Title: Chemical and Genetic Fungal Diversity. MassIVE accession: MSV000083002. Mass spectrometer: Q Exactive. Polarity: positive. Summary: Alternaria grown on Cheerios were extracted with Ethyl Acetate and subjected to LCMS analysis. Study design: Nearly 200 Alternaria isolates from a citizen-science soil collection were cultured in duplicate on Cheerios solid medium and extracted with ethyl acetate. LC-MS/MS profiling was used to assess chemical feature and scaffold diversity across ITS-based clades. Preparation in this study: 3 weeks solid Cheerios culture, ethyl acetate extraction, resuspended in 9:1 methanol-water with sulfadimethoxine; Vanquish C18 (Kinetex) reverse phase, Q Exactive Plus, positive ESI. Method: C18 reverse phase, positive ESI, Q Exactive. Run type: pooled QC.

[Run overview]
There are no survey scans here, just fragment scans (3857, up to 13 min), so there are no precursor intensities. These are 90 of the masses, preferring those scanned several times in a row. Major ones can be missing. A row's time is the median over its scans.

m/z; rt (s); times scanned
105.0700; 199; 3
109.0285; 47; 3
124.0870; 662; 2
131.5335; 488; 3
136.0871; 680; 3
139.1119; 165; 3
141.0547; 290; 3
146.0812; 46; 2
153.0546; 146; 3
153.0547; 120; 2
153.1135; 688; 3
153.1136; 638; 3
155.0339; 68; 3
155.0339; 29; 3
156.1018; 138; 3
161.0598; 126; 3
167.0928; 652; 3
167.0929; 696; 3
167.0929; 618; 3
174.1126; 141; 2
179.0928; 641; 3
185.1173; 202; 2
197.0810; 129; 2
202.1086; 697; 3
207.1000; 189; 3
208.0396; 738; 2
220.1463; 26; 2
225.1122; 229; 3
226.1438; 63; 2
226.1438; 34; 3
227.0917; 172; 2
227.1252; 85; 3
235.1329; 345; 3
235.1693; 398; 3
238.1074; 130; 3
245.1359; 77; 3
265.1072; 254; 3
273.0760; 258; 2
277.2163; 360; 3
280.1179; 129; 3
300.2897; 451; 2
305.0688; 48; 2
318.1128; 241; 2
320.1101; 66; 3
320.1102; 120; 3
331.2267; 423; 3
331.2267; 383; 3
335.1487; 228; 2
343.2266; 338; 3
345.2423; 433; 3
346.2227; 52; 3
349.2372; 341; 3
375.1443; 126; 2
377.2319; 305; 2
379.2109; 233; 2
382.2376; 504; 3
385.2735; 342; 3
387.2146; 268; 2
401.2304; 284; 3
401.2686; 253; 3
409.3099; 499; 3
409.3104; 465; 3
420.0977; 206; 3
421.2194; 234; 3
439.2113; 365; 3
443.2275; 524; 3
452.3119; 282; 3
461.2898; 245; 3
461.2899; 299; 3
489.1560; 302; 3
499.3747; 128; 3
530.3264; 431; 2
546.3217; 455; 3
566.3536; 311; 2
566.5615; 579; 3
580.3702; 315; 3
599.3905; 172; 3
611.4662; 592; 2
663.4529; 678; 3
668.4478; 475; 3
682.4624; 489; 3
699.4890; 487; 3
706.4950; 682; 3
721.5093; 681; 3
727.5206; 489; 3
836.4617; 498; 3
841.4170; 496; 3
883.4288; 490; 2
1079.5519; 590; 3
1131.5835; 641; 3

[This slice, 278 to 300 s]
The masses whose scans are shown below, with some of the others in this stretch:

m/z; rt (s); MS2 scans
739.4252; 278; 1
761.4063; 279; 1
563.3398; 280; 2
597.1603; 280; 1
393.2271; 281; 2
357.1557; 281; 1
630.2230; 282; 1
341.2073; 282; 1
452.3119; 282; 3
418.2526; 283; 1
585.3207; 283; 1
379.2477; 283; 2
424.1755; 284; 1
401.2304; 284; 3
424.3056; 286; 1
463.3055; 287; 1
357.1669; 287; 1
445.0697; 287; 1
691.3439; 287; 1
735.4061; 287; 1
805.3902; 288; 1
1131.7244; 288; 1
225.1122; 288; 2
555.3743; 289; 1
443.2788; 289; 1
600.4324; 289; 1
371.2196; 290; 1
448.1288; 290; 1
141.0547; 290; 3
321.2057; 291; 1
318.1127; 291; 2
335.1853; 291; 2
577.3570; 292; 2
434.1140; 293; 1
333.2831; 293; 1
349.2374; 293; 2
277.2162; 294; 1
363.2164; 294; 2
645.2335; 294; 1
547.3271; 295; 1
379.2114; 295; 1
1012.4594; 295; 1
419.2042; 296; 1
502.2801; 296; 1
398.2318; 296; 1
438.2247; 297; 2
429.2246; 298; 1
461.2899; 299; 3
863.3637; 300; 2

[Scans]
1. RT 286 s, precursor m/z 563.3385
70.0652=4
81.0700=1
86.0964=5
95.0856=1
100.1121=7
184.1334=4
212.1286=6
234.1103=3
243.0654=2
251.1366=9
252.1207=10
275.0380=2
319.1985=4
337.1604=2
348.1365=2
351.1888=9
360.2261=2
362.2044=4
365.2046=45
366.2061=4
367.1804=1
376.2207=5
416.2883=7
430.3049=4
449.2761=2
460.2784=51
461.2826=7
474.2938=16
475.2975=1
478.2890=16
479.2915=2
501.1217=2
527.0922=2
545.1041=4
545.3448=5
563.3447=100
C27H48N4NaO7+; most likely C27H48N4O7 as [M+Na]+. No structure assigned.
Peak formulas, by exact mass: 563.3447 = C27H48N4NaO7+ precursor; 478.2890 = C23H41N3NaO6+ (C4H7NO lost); 474.2938 = C24H41N3NaO5+ (C3H7NO2 lost); 460.2784 = C23H39N3NaO5+; 430.3049 = C23H41N3NaO3+; 416.2883 = C22H39N3NaO3+; 376.2207 = C18H31N3NaO4+; 365.2046 = C17H30N2NaO5+; 362.2044 = C17H29N3NaO4+; 252.1207 = C11H19NNaO4+; 251.1366 = C11H20N2NaO3+; 234.1103 = C11H17NNaO3+; 212.1286 = C11H18NO3+; 184.1334 = C10H18NO2+; 100.1121 = C6H14N+; 86.0964 = C5H12N+; 70.0652 = C4H8N+

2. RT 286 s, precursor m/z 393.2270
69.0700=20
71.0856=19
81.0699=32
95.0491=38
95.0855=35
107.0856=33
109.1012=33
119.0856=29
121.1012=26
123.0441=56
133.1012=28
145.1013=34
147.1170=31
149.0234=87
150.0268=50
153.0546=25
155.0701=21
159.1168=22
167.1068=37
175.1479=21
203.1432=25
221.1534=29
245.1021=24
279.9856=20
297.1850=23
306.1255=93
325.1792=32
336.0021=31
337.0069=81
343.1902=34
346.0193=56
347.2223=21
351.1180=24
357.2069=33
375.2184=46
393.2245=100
C22H33O6+; most likely C22H32O6 as [M+H]+. No structure assigned.
Peak formulas, by exact mass: 393.2245 = C22H33O6+ precursor; 357.2069 = C22H29O4+ (2 H2O lost); 347.2223 = C21H31O4+ (CH2O2 lost); 343.1902 = C21H27O4+; 325.1792 = C21H25O3+; 297.1850 = C20H25O2+; 245.1021 = C11H17O6+; 221.1534 = C14H21O2+; 203.1432 = C14H19O+; 175.1479 = C13H19+; 167.1068 = C10H15O2+; 159.1168 = C12H15+; 155.0701 = C8H11O3+; 153.0546 = C8H9O3+; 149.0234 = C8H5O3+; 147.1170 = C11H15+; 145.1013 = C11H13+; 133.1012 = C10H13+; 123.0441 = C7H7O2+; 121.1012 = C9H13+; 119.0856 = C9H11+; 109.1012 = C8H13+; 107.0856 = C8H11+; 95.0855 = C7H11+; 95.0491 = C6H7O+; 81.0699 = C6H9+; 71.0856 = C5H11+; 69.0700 = C5H9+

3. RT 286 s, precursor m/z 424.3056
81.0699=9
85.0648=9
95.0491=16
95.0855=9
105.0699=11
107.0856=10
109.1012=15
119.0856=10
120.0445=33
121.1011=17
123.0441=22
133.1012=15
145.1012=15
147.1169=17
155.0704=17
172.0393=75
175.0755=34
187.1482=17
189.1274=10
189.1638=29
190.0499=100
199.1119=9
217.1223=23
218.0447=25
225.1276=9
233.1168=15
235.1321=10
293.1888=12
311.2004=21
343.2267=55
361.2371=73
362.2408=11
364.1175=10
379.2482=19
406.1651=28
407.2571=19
Ion formula probably C24H42NO5+.
Peak formulas, by exact mass: 379.2482 = C22H35O5+ (C2H7N lost); 361.2371 = C22H33O4+; 343.2267 = C22H31O3+; 311.2004 = C21H27O2+; 235.1321 = C14H19O3+; 233.1168 = C14H17O3+; 225.1276 = C16H17O+; 217.1223 = C14H17O2+; 199.1119 = C14H15O+; 190.0499 = C10H8NO3+; 189.1638 = C14H21+; 189.1274 = C13H17O+; 187.1482 = C14H19+; 175.0755 = C11H11O2+; 172.0393 = C10H6NO2+; 155.0704 = C8H11O3+; 147.1169 = C11H15+; 145.1012 = C11H13+; 133.1012 = C10H13+; 123.0441 = C7H7O2+; 121.1011 = C9H13+; 119.0856 = C9H11+; 109.1012 = C8H13+; 107.0856 = C8H11+; 105.0699 = C8H9+; 95.0855 = C7H11+; 95.0491 = C6H7O+; 85.0648 = C5H9O+; 81.0699 = C6H9+

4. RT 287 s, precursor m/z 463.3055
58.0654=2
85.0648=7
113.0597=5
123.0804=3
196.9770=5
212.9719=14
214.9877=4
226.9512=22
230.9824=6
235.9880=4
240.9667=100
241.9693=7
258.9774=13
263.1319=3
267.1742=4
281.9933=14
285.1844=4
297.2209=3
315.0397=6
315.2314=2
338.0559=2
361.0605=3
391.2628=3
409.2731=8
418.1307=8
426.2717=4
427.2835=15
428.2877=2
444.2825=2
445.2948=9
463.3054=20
C27H43O6+; most likely C27H42O6 as [M+H]+. No structure assigned. Some main peaks are unassigned, so the spectrum may be mixed.

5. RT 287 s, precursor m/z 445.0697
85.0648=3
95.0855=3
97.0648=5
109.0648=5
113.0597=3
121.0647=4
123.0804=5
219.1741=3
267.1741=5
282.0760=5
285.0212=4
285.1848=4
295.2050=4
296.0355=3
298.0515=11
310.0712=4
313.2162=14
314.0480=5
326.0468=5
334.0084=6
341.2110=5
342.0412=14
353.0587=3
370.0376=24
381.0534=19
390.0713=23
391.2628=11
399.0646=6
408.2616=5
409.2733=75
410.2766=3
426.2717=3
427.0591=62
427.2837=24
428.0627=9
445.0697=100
Ion formula probably C20H17N2O8S+.

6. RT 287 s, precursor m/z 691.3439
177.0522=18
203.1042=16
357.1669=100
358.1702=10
C38H52NaO10+; most likely C19H26O5 as [2M+Na]+. No structure assigned. Another ion of the same compound would help confirm this.
Peak formulas, by exact mass: 357.1669 = C19H26NaO5+; 203.1042 = C11H16NaO2+; 177.0522 = C8H10NaO3+

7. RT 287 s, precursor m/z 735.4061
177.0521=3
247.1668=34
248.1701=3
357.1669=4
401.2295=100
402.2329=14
Ion formula probably C41H60NaO10+. Another ion of the same compound would help confirm this.
Peak formulas, by exact mass: 401.2295 = C22H34NaO5+; 357.1669 = C19H26NaO5+; 247.1668 = C14H24NaO2+

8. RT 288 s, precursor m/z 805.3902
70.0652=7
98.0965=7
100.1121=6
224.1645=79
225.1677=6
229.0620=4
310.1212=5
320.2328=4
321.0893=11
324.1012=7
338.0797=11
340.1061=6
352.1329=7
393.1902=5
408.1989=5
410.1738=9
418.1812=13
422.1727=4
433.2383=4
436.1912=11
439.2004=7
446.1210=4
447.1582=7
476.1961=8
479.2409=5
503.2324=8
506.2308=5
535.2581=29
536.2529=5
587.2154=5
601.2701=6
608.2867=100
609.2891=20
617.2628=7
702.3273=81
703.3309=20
Fragments with one fitting formula: 100.1121 C6H14N+, 98.0965 C6H12N+, 70.0652 C4H8N+.

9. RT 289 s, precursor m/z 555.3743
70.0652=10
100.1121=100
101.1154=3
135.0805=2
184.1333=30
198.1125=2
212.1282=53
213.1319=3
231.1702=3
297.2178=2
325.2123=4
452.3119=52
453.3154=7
C28H51N4O7+; most likely C28H50N4O7 as [M+H]+. No structure assigned.
Peak formulas, by exact mass: 452.3119 = C24H42N3O5+; 212.1282 = C11H18NO3+; 184.1333 = C10H18NO2+; 100.1121 = C6H14N+; 70.0652 = C4H8N+

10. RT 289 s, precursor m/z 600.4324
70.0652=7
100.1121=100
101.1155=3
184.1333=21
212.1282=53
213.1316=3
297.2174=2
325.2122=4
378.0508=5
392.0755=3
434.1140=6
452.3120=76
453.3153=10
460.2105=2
C30H58N5O7+; most likely C30H54N4O7 as [M+NH4]+. No structure assigned. Likely class: Carboxylic acids and derivatives.
Peak formulas, by exact mass: 452.3120 = C24H42N3O5+; 325.2122 = C17H29N2O4+; 212.1282 = C11H18NO3+; 184.1333 = C10H18NO2+; 100.1121 = C6H14N+; 70.0652 = C4H8N+

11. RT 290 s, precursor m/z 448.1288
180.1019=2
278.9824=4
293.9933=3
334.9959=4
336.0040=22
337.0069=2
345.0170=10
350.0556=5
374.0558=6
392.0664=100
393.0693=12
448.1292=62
Likely metal adduct ion.

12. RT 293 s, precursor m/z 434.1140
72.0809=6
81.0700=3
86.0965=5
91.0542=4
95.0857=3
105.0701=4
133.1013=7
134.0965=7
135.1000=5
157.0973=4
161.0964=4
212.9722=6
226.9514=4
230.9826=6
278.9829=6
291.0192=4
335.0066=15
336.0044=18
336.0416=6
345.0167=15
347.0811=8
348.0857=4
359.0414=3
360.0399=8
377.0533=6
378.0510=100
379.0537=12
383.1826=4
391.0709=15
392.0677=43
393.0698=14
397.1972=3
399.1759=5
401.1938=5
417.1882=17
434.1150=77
Precursor loses C3H6 to 392.0677, C4H8 to 378.0510. Fragments with one fitting formula: 134.0965 C9H12N+, 133.1013 C10H13+, 86.0965 C5H12N+, 72.0809 C4H10N+.

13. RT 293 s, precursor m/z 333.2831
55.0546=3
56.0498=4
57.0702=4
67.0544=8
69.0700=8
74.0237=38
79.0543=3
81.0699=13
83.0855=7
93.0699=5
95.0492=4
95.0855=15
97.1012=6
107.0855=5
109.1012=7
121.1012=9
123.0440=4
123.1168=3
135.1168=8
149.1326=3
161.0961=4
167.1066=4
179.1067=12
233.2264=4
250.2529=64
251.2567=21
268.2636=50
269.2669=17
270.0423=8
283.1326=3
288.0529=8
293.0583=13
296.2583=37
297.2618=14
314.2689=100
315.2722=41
Ion formula probably C18H38NO4+. The selected precursor is its M+1 isotope peak.

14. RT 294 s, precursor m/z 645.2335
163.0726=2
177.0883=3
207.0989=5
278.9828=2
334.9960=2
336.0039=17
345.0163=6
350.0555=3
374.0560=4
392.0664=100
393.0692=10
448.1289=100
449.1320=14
Ion formula probably C33H39O13+. The selected precursor is its M+2 isotope peak.

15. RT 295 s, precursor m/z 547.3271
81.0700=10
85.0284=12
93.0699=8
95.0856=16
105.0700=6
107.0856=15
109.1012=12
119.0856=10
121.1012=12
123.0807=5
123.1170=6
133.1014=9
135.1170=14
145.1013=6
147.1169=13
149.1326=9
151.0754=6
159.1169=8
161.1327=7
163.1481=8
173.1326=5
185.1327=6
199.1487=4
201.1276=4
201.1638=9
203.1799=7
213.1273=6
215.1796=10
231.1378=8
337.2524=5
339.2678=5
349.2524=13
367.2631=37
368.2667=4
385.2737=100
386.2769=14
C31H47O8+; most likely C31H46O8 as [M+H]+. No structure assigned.
Peak formulas, by exact mass: 385.2737 = C25H37O3+; 367.2631 = C25H35O2+; 349.2524 = C25H33O+; 339.2678 = C24H35O+; 337.2524 = C24H33O+; 231.1378 = C15H19O2+; 215.1796 = C16H23+; 213.1273 = C15H17O+; 203.1799 = C15H23+; 201.1638 = C15H21+; 201.1276 = C14H17O+; 199.1487 = C15H19+; 185.1327 = C14H17+; 173.1326 = C13H17+; 163.1481 = C12H19+; 161.1327 = C12H17+; 159.1169 = C12H15+; 151.0754 = C9H11O2+; 149.1326 = C11H17+; 147.1169 = C11H15+; 145.1013 = C11H13+; 135.1170 = C10H15+; 133.1014 = C10H13+; 123.1170 = C9H15+; 123.0807 = C8H11O+; 121.1012 = C9H13+; 119.0856 = C9H11+; 109.1012 = C8H13+; 107.0856 = C8H11+; 105.0700 = C8H9+; 95.0856 = C7H11+; 93.0699 = C7H9+; 85.0284 = C4H5O2+; 81.0700 = C6H9+

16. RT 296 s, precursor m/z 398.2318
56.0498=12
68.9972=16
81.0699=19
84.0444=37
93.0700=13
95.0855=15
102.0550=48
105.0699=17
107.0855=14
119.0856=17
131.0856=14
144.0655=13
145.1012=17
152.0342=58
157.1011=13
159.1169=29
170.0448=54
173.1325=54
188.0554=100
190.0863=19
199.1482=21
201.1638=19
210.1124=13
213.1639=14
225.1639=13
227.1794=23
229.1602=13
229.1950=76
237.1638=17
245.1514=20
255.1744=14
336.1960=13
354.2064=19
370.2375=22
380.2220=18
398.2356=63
Precursor loses H2O to 380.2220, CO to 370.2375. Fragments with one fitting formula: 173.1325 C13H17+, 170.0448 C7H8NO4+, 159.1169 C12H15+, 157.1011 C12H13+, 145.1012 C11H13+, 144.0655 C6H10NO3+, 131.0856 C10H11+, 119.0856 C9H11+, 107.0855 C8H11+, 105.0699 C8H9+, 102.0550 C4H8NO2+, 95.0855 C7H11+, 93.0700 C7H9+, 84.0444 C4H6NO+, 81.0699 C6H9+, 56.0498 C3H6N+. Possible markers: 84.0444 (glutamate or glutamine fragment).

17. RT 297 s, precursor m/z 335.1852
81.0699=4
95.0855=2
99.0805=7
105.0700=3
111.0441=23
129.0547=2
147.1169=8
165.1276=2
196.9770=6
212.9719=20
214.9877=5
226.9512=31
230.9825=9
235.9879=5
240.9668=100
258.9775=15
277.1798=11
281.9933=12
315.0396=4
Comes out with scan 6, and together they fit one molecule, C19H26O5, as [2M+Na]+ there and [M+H]+ here. So this ion is probably C19H27O5+.

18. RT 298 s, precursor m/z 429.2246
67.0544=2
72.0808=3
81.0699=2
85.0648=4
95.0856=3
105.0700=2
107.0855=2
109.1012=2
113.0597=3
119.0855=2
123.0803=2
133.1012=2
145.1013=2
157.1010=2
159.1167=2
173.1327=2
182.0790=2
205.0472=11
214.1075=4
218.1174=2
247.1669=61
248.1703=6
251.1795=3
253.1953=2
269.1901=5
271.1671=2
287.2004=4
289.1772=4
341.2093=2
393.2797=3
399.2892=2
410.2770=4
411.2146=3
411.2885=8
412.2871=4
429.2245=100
Ion formula probably C23H34NaO6+.
Peak formulas, by exact mass: 429.2245 = C23H34NaO6+ precursor; 411.2146 = C23H32NaO5+ (H2O lost); 289.1772 = C16H26NaO3+; 287.2004 = C19H27O2+; 269.1901 = C19H25O+; 251.1795 = C19H23+; 247.1669 = C14H24NaO2+; 205.0472 = C9H10NaO4+; 113.0597 = C6H9O2+; 95.0856 = C7H11+; 85.0648 = C5H9O+

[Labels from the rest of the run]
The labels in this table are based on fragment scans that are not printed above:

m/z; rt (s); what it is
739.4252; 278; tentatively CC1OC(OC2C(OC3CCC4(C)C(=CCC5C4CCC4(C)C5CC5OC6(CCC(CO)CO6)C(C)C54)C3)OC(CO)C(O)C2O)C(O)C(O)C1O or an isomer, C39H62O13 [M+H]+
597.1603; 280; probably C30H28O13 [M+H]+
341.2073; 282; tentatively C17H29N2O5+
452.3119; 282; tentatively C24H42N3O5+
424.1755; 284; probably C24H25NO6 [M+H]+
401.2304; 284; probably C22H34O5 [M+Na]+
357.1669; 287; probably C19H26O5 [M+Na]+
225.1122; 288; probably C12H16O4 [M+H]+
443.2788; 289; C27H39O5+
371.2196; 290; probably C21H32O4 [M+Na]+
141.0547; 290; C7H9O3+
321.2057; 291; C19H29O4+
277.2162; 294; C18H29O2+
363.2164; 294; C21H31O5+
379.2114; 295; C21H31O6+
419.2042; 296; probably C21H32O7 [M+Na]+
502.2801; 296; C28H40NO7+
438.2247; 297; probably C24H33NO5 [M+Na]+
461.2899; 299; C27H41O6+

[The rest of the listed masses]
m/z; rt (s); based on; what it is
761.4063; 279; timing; probably [M+Na]+ of the molecule that gives 739.4252 (C39H62O13)
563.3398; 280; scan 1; probably C27H48N4O7 [M+Na]+
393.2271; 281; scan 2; probably C22H32O6 [M+H]+
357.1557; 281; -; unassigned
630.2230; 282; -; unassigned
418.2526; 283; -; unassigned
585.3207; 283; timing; probably [M+2Na-H]+ of the molecule that gives 563.3398 (C27H48N4O7)
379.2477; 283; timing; probably [M+H]+ of the molecule that gives 401.2304 (C22H34O5)
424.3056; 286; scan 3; tentatively C24H42NO5+
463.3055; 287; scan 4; probably C27H42O6 [M+H]+ (the spectrum may be mixed)
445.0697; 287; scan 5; tentatively C20H17N2O8S+
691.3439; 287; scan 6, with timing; probably [2M+Na]+ of the molecule that gives 357.1669 (C19H26O5)
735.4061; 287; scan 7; tentatively C41H60NaO10+
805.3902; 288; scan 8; unassigned
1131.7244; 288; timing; probably [2M+Na]+ of the molecule that gives 555.3743 (C28H50N4O7)
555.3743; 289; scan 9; probably C28H50N4O7 [M+H]+
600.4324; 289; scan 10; probably C30H54N4O7 [M+NH4]+
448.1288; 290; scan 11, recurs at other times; probably a metal adduct ion (perhaps background, or a peak's tail)
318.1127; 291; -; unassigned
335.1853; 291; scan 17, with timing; probably [M+H]+ of the molecule that gives 357.1669 (C19H26O5)
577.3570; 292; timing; probably [M+Na]+ of the molecule that gives 555.3743 (C28H50N4O7)
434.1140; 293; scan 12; unassigned
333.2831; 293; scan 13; perhaps an isotope peak of C18H38NO4+
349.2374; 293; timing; probably [M+H]+ of the molecule that gives 371.2196 (C21H32O4)
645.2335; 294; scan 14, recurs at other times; perhaps an isotope peak of C33H39O13+ (perhaps background, or a peak's tail)
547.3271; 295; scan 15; probably C31H46O8 [M+H]+
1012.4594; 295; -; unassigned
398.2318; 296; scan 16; unassigned
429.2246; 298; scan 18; tentatively C23H34NaO6+
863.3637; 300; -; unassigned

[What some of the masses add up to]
- At 278 s, 2 masses probably come from one molecule, tentatively CC1OC(OC2C(OC3CCC4(C)C(=CCC5C4CCC4(C)C5CC5OC6(CCC(CO)CO6)C(C)C54)C3)OC(CO)C(O)C2O)C(O)C(O)C1O or an isomer (C39H62O13): 739.4252 [M+H]+ and 761.4063 [M+Na]+.
- At 280 s, 2 masses probably come from one molecule, C27H48N4O7: 563.3398 [M+Na]+ and 585.3207 [M+2Na-H]+.
- At 284 s, 2 masses probably come from one molecule, C22H34O5: 401.2304 [M+Na]+ and 379.2477 [M+H]+.
- At 287 s, 3 masses probably come from one molecule, C19H26O5: 357.1669 [M+Na]+, 335.1853 [M+H]+ and 691.3439 [2M+Na]+.
- At 289 s, 3 masses probably come from one molecule, C28H50N4O7: 555.3743 [M+H]+, 577.3570 [M+Na]+ and 1131.7244 [2M+Na]+.
- At 290 s, 2 masses probably come from one molecule, C21H32O4: 371.2196 [M+Na]+ and 349.2374 [M+H]+.